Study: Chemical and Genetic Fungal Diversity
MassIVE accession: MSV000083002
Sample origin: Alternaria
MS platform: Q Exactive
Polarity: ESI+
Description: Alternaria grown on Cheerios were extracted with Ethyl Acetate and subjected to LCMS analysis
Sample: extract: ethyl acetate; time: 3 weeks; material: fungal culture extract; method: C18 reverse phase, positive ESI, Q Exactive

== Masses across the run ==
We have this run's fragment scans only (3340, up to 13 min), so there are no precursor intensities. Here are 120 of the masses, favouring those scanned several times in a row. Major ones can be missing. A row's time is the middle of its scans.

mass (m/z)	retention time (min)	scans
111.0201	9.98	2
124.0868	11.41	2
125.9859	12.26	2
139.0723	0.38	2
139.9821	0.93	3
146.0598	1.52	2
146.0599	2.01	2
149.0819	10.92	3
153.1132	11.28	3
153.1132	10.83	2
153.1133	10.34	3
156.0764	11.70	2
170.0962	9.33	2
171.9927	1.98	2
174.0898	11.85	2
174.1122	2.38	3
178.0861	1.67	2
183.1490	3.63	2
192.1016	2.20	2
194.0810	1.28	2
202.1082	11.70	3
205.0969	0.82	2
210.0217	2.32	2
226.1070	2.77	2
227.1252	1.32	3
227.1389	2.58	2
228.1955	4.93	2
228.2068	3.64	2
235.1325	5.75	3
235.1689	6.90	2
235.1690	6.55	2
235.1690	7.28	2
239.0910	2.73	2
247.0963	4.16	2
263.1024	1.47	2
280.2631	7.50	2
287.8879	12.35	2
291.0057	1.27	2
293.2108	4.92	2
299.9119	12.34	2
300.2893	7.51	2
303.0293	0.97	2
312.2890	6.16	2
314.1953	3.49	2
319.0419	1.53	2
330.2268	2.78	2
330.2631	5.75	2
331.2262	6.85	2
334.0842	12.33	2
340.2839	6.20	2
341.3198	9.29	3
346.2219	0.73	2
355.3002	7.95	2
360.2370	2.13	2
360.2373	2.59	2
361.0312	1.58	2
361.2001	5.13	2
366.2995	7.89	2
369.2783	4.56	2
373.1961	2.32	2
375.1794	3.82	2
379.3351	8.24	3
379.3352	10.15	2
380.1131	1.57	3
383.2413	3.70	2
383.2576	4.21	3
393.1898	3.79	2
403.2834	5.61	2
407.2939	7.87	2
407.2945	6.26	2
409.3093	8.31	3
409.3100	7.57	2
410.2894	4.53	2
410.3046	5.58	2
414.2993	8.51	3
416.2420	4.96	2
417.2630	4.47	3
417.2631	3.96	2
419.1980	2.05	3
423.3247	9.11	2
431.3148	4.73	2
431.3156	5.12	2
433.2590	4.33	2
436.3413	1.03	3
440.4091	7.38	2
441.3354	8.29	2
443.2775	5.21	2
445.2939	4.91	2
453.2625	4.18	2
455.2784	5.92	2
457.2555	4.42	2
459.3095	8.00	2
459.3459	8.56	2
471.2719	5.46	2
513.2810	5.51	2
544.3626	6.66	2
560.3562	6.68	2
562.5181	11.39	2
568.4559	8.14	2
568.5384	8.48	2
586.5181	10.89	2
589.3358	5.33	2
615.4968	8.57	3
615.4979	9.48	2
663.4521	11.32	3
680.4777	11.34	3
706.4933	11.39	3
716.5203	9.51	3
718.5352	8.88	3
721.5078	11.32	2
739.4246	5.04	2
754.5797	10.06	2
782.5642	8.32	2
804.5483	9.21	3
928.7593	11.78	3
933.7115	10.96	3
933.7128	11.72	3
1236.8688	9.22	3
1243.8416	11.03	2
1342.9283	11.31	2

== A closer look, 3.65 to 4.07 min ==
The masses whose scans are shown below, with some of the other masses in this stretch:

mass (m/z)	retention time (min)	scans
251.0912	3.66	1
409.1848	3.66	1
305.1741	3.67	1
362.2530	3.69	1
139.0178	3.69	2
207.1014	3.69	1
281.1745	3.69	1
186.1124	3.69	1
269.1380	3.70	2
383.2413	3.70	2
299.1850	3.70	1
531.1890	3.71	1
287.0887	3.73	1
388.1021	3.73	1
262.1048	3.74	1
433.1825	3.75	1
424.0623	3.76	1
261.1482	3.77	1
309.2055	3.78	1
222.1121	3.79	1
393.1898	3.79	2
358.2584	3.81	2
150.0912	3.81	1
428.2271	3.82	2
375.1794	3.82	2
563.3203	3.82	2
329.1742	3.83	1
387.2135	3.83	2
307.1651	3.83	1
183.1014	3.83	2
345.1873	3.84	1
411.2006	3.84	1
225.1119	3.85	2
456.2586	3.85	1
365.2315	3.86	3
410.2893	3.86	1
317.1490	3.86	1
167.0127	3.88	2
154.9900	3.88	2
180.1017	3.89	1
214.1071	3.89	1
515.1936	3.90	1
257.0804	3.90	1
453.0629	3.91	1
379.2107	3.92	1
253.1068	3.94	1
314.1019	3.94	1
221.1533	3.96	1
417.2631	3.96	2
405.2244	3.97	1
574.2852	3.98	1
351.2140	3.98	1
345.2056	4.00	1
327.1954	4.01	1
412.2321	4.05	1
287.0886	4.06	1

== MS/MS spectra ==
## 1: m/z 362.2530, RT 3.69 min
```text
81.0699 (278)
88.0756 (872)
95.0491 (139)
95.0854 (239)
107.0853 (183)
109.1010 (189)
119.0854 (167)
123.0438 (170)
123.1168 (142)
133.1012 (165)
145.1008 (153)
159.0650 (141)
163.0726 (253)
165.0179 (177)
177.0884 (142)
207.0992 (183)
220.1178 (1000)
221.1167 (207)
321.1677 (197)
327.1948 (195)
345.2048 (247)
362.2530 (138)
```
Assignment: Assigned product ions: 220.1178 C9H18NO5+, 88.0756 C4H10NO+. C18H36NO6+; most likely C18H35NO6 as [M+H]+. No structure assigned. (p = 0.76)

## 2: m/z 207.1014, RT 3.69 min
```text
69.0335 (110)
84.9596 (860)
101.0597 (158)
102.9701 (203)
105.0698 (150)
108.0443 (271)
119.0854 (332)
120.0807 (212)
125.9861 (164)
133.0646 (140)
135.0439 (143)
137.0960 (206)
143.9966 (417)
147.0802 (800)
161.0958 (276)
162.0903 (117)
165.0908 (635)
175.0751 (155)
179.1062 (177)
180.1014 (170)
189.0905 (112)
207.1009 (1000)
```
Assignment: Neutral losses: CO to 179.1062, C2H2O to 165.0908, CH2O2 to 161.0958, C2H4O2 to 147.0802. Fragments with one fitting formula: 137.0960 C9H13O+, 119.0854 C9H11+, 105.0698 C8H9+, 101.0597 C5H9O2+, 69.0335 C4H5O+. No confident formula. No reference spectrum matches.

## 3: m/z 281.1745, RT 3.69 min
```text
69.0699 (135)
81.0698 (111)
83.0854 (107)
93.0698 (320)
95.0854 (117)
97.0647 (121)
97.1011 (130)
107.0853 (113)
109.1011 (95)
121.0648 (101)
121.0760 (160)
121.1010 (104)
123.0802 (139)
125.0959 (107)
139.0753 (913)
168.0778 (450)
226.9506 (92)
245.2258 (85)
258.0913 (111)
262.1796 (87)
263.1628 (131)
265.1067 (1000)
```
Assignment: C16H25O4+; most likely C16H24O4 as [M+H]+. No structure assigned. (p = 0.93)

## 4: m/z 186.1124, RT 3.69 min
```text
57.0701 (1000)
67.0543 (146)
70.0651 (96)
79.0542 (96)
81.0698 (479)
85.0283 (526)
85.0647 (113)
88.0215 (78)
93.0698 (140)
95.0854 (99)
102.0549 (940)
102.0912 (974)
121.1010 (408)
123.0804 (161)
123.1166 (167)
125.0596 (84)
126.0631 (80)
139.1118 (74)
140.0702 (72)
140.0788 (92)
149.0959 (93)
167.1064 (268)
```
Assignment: Neutral losses: C5H7NO3 to 57.0701. Assigned product ions: 102.0912 C5H12NO+, 102.0549 C4H8NO2+, 57.0701 C4H9+. C9H16NO3+; most likely C9H15NO3 as [M+H]+. No structure assigned. (p = 0.83).
Structure candidates for C9H15NO3 [M+H]+, most likely first:
- CC(=O)CC(=O)NC(=O)CC(C)C (in silico): 0.07
- 2-methyl-N-(3-oxobutanoyl)butanamide, CCC(C)C(=O)NC(=O)CC(C)=O: 0.06
- N-(3-oxobutanoyl)pentanamide, CCCCC(=O)NC(=O)CC(C)=O: 0.04
- other: 0.83

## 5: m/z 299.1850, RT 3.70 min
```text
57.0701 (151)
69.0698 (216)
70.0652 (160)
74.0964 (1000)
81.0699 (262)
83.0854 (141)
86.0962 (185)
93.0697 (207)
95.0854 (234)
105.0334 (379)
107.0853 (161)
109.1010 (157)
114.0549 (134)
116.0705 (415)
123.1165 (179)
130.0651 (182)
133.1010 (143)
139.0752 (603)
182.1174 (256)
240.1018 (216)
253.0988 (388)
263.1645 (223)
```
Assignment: Neutral losses: 2 H2O to 263.1645. Fragments with one fitting formula: 139.0752 C8H11O2+, 95.0854 C7H11+, 81.0699 C6H9+, 74.0964 C4H12N+, 69.0698 C5H9+. No confident formula. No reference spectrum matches.

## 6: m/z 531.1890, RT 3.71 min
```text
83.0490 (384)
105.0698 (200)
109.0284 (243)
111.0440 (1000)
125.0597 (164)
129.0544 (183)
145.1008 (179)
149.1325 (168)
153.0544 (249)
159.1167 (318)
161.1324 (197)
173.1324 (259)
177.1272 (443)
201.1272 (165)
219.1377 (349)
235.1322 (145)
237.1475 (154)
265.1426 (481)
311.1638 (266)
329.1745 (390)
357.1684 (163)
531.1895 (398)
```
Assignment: Fragments with one fitting formula: 173.1324 C13H17+, 159.1167 C12H15+, 153.0544 C8H9O3+, 111.0440 C6H7O2+, 83.0490 C5H7O+. No confident formula. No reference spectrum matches.

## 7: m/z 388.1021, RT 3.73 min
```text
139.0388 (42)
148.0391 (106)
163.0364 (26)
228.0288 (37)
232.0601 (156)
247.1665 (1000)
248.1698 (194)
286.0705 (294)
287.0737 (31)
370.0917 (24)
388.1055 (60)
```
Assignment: Assigned ions: 286.0705 C15H12NO5+, 232.0601 C12H10NO4+. Best ion formula, uncertain: C19H18NO8+.

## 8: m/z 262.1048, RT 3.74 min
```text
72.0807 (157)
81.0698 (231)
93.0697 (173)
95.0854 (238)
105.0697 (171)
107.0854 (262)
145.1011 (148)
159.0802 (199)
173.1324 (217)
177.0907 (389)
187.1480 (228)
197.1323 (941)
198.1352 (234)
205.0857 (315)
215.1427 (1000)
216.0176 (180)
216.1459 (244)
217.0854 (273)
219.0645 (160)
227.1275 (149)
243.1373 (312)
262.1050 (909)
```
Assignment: Best ion formula, uncertain: C12H17NNaO4+. This scan alone may not settle the call.

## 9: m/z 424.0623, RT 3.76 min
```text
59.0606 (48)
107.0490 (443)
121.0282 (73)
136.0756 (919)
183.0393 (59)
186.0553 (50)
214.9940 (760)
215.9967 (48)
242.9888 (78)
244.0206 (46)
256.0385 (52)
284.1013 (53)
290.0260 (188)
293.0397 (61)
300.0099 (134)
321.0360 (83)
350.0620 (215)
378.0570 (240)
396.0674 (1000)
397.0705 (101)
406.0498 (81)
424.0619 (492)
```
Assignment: Neutral losses: CO to 396.0674, CH2O2 to 378.0570, C2H2O3 to 350.0620. Assigned ions: 396.0674 C16H18N3O5S2+, 378.0570 C16H16N3O4S2+, 136.0756 C8H10NO+, 107.0490 C7H7O+. C17H18N3O6S2+; most likely C17H17N3O6S2 as [M+H]+. No structure assigned. (p = 0.90)

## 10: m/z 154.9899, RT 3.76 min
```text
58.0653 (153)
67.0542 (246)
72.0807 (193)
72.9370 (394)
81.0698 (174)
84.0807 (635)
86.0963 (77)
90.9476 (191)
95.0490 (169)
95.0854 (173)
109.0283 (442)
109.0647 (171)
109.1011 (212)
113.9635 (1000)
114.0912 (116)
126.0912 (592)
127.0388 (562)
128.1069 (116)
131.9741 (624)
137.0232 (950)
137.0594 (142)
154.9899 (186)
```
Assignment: Probably not a sample metabolite as such: iron adduct ion, FeC4H7N2O+. (p = 0.93)

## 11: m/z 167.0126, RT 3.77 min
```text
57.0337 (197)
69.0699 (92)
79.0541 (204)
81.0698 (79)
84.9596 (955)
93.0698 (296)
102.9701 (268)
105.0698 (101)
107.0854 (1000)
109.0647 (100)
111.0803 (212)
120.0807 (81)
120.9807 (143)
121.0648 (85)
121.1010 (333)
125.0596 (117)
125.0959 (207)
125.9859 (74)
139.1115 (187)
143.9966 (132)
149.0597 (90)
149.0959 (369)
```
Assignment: Reads as inorganic or metal-containing ion. This scan alone may not settle the call. (p = 0.78)

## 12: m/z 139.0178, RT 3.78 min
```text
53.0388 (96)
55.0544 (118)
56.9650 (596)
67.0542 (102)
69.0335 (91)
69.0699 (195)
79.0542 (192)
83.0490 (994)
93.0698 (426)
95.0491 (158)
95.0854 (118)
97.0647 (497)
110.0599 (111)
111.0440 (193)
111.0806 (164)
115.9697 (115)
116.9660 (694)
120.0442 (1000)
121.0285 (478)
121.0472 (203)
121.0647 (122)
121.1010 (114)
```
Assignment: Fragments with one fitting formula: 55.0544 C4H7+. No confident formula. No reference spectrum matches.

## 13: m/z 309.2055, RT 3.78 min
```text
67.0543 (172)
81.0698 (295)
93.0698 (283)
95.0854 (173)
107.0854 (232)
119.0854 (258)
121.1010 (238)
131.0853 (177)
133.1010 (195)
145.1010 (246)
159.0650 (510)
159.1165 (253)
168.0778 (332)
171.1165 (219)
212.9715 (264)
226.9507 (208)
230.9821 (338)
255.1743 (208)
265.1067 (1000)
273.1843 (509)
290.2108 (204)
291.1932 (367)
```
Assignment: Neutral losses: 2 H2O to 273.1843, 3 H2O to 255.1743. Fragments: 273.1843 C18H25O2+, 159.0650 C7H11O4+, 81.0698 C6H9+. Composition C18H29O4+; not identified further. (p = 0.99).
Structure candidates for C18H28O4 [M+H]+, most likely first:
- 16-B1-PhytoP (LMFA02030004), CCC(O)C=CC1=C(CCCCCCCC(=O)O)C(=O)CC1: 0.07
- 9-L1-PhytoP (LMFA02030005), CCC1=C(C=CC(O)CCCCCCCC(=O)O)CCC1=O: 0.06
- other: 0.87

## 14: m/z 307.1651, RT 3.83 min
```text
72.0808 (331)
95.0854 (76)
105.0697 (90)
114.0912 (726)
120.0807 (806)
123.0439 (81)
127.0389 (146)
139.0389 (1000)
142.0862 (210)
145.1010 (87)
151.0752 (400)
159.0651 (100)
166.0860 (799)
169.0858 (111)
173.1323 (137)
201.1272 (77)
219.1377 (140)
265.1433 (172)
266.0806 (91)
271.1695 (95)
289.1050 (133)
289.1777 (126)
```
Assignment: C16H23N2O4+; most likely C16H22N2O4 as [M+H]+. No structure assigned. (p = 0.92). Class: Carboxylic acids and derivatives. This scan alone may not settle the call.
Structure candidates for C16H22N2O4 [M+H]+, most likely first:
- Acetyl-valyl-phenylalanine, CC(=O)NC(C(=O)NC(Cc1ccccc1)C(=O)O)C(C)C: 0.23
- other: 0.77

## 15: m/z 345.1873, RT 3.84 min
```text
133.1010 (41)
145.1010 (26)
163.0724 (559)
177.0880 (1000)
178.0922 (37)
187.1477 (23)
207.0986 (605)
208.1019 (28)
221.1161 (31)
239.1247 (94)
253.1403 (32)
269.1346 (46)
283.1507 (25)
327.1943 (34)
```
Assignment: Best ion formula, uncertain: C15H30NaO7+. This ion alone may not settle the call. (p = 0.76)

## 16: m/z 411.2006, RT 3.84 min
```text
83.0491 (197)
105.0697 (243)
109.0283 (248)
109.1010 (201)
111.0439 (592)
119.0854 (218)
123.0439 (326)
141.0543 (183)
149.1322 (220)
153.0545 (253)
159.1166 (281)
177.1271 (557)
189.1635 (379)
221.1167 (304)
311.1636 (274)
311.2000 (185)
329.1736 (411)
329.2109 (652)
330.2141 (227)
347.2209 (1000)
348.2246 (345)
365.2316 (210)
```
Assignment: C21H31O8+; most likely C21H30O8 as [M+H]+. No structure assigned. (p = 0.78)

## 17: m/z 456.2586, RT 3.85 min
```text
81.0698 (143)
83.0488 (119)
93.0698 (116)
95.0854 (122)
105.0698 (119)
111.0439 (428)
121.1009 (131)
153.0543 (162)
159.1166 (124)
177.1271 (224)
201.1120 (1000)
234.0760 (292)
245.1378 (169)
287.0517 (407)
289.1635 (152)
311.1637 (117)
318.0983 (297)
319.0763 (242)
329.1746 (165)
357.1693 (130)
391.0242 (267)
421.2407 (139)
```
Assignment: Fragments with one fitting formula: 159.1166 C12H15+, 153.0543 C8H9O3+, 111.0439 C6H7O2+, 95.0854 C7H11+, 81.0698 C6H9+. No confident formula. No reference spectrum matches.

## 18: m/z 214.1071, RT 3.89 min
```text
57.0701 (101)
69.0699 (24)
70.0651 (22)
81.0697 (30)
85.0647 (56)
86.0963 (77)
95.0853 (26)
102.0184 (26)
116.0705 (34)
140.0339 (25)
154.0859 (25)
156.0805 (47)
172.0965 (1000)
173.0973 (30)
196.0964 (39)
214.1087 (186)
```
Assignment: Fragments: 172.0965 C8H14NO3+, 86.0963 C5H12N+, 85.0647 C5H9O+, 57.0701 C4H9+. Composition C10H16NO4+; not identified further. (p = 1.00)

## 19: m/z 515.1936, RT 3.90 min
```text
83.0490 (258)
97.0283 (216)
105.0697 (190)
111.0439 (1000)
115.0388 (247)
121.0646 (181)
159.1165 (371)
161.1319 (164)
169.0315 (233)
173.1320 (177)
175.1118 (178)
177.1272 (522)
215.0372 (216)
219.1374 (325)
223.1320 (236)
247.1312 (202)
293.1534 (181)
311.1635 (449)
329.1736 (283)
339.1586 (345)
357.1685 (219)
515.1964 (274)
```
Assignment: Fragments with one fitting formula: 159.1165 C12H15+, 115.0388 C5H7O3+, 111.0439 C6H7O2+, 97.0283 C5H5O2+, 83.0490 C5H7O+. Ranked ion formulas (unconfirmed): C24H35O10S+ 0.38. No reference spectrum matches.

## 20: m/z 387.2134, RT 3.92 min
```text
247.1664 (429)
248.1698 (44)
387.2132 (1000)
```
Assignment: C21H32NaO5+; most likely C21H32O5 as [M+Na]+. No structure assigned. (p = 0.98).
Structure candidates for C21H32O5 [M+Na]+, most likely first:
- Talarolutin B, CC1CC(=O)C2=C(O1)OC1(C)CCC3C(C)(C)C(O)CC(O)C3(C)C1C2: 0.22
- Tricycloalternarene 6a, CC(CCC(O)C(C)(C)O)C1=CCC2(C)OC3=C(CC12)C(=O)CCC3O: 0.11
- Tricycloalternarene E, CC(CO)CCCC(C)C1=CCC2(C)OC3=C(CC12O)C(=O)C(O)CC3: 0.11
- Tricycloalternarene 6b, CC(CCC(O)C(C)(C)O)C1=CCC2(C)OC3=C(CC12)C(=O)C(O)CC3: 0.08
- other: 0.48

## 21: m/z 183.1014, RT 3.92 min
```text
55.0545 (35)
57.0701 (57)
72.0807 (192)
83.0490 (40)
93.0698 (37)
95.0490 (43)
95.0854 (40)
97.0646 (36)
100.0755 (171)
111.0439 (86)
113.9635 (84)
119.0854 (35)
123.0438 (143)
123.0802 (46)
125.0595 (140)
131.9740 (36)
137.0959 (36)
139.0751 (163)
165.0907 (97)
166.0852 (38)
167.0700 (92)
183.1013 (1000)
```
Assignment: Neutral losses: H2O to 165.0907, CH2O2 to 137.0959, C2H4O2 to 123.0802, CH2O2 + H2O to 119.0854. Assigned ions: 167.0700 C9H11O3+, 165.0907 C10H13O2+, 139.0751 C8H11O2+, 125.0595 C7H9O2+, 123.0438 C7H7O2+, 111.0439 C6H7O2+. Composition C10H15O3+; not identified further. (p = 0.98)

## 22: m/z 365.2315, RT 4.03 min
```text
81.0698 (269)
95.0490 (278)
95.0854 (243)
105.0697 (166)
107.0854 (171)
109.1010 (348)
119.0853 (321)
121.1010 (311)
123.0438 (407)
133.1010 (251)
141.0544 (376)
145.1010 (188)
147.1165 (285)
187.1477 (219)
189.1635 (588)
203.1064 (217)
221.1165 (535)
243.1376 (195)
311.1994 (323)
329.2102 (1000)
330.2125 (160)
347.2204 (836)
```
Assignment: Assigned product ions: 347.2204 C21H31O4+, 329.2102 C21H29O3+, 221.1165 C13H17O3+, 189.1635 C14H21+, 141.0544 C7H9O3+, 123.0438 C7H7O2+. Composition C21H33O5+; not identified further. (p = 1.00)

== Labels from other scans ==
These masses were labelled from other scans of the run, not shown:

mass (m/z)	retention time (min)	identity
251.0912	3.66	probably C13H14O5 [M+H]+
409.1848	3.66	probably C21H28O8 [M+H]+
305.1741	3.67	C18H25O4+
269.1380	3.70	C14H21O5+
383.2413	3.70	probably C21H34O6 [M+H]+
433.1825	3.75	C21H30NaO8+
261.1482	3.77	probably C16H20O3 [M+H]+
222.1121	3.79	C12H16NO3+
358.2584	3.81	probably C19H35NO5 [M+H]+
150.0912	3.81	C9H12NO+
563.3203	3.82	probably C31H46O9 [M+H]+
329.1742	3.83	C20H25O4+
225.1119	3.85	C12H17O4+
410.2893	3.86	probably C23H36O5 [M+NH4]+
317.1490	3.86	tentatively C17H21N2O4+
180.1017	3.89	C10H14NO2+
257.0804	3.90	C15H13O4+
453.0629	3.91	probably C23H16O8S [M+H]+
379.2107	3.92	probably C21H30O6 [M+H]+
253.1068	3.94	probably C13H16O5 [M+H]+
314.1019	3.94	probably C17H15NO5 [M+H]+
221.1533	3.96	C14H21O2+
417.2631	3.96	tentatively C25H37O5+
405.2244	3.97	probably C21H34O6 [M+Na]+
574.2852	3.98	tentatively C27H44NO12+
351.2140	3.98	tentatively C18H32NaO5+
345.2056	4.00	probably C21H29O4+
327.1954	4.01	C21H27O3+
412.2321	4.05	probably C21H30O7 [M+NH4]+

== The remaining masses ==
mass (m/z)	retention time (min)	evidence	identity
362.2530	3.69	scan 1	probably C18H35NO6 [M+H]+
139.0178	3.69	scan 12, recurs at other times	unknown (perhaps background, or a peak's tail)
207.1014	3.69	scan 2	unknown
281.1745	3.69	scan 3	probably C16H24O4 [M+H]+
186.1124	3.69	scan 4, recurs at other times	probably C9H15NO3 [M+H]+ (perhaps background, or a peak's tail)
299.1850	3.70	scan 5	unknown
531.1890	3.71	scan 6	unknown
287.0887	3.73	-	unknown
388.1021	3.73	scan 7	tentatively C19H18NO8+
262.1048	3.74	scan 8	tentatively C12H17NNaO4+
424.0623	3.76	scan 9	probably C17H17N3O6S2 [M+H]+
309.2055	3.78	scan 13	C18H29O4+
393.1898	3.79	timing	probably [M+H-H2O]+ of the molecule that gives 411.2006 (C21H30O8)
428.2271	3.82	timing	probably [M+NH4]+ of the molecule that gives 411.2006 (C21H30O8)
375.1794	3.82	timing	probably [M+H-2H2O]+ of the molecule that gives 411.2006 (C21H30O8)
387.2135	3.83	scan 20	probably C21H32O5 [M+Na]+
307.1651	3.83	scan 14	probably C16H22N2O4 [M+H]+
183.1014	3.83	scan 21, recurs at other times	C10H15O3+ (perhaps background, or a peak's tail)
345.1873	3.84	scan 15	tentatively C15H30NaO7+
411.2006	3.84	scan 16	probably C21H30O8 [M+H]+
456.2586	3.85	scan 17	unknown
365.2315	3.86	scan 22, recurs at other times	C21H33O5+ (perhaps background, or a peak's tail)
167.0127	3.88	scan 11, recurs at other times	probably an inorganic or metal-containing ion (perhaps background, or a peak's tail)
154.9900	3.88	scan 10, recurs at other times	probably an iron adduct ion (perhaps background, or a peak's tail)
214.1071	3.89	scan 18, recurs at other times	C10H16NO4+ (perhaps background, or a peak's tail)
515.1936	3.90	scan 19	unknown
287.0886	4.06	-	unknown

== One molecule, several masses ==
- At 3.84 min, 4 masses probably come from one molecule, C21H30O8: 411.2006 [M+H]+, 428.2271 [M+NH4]+, 393.1898 [M+H-H2O]+ and 375.1794 [M+H-2H2O]+.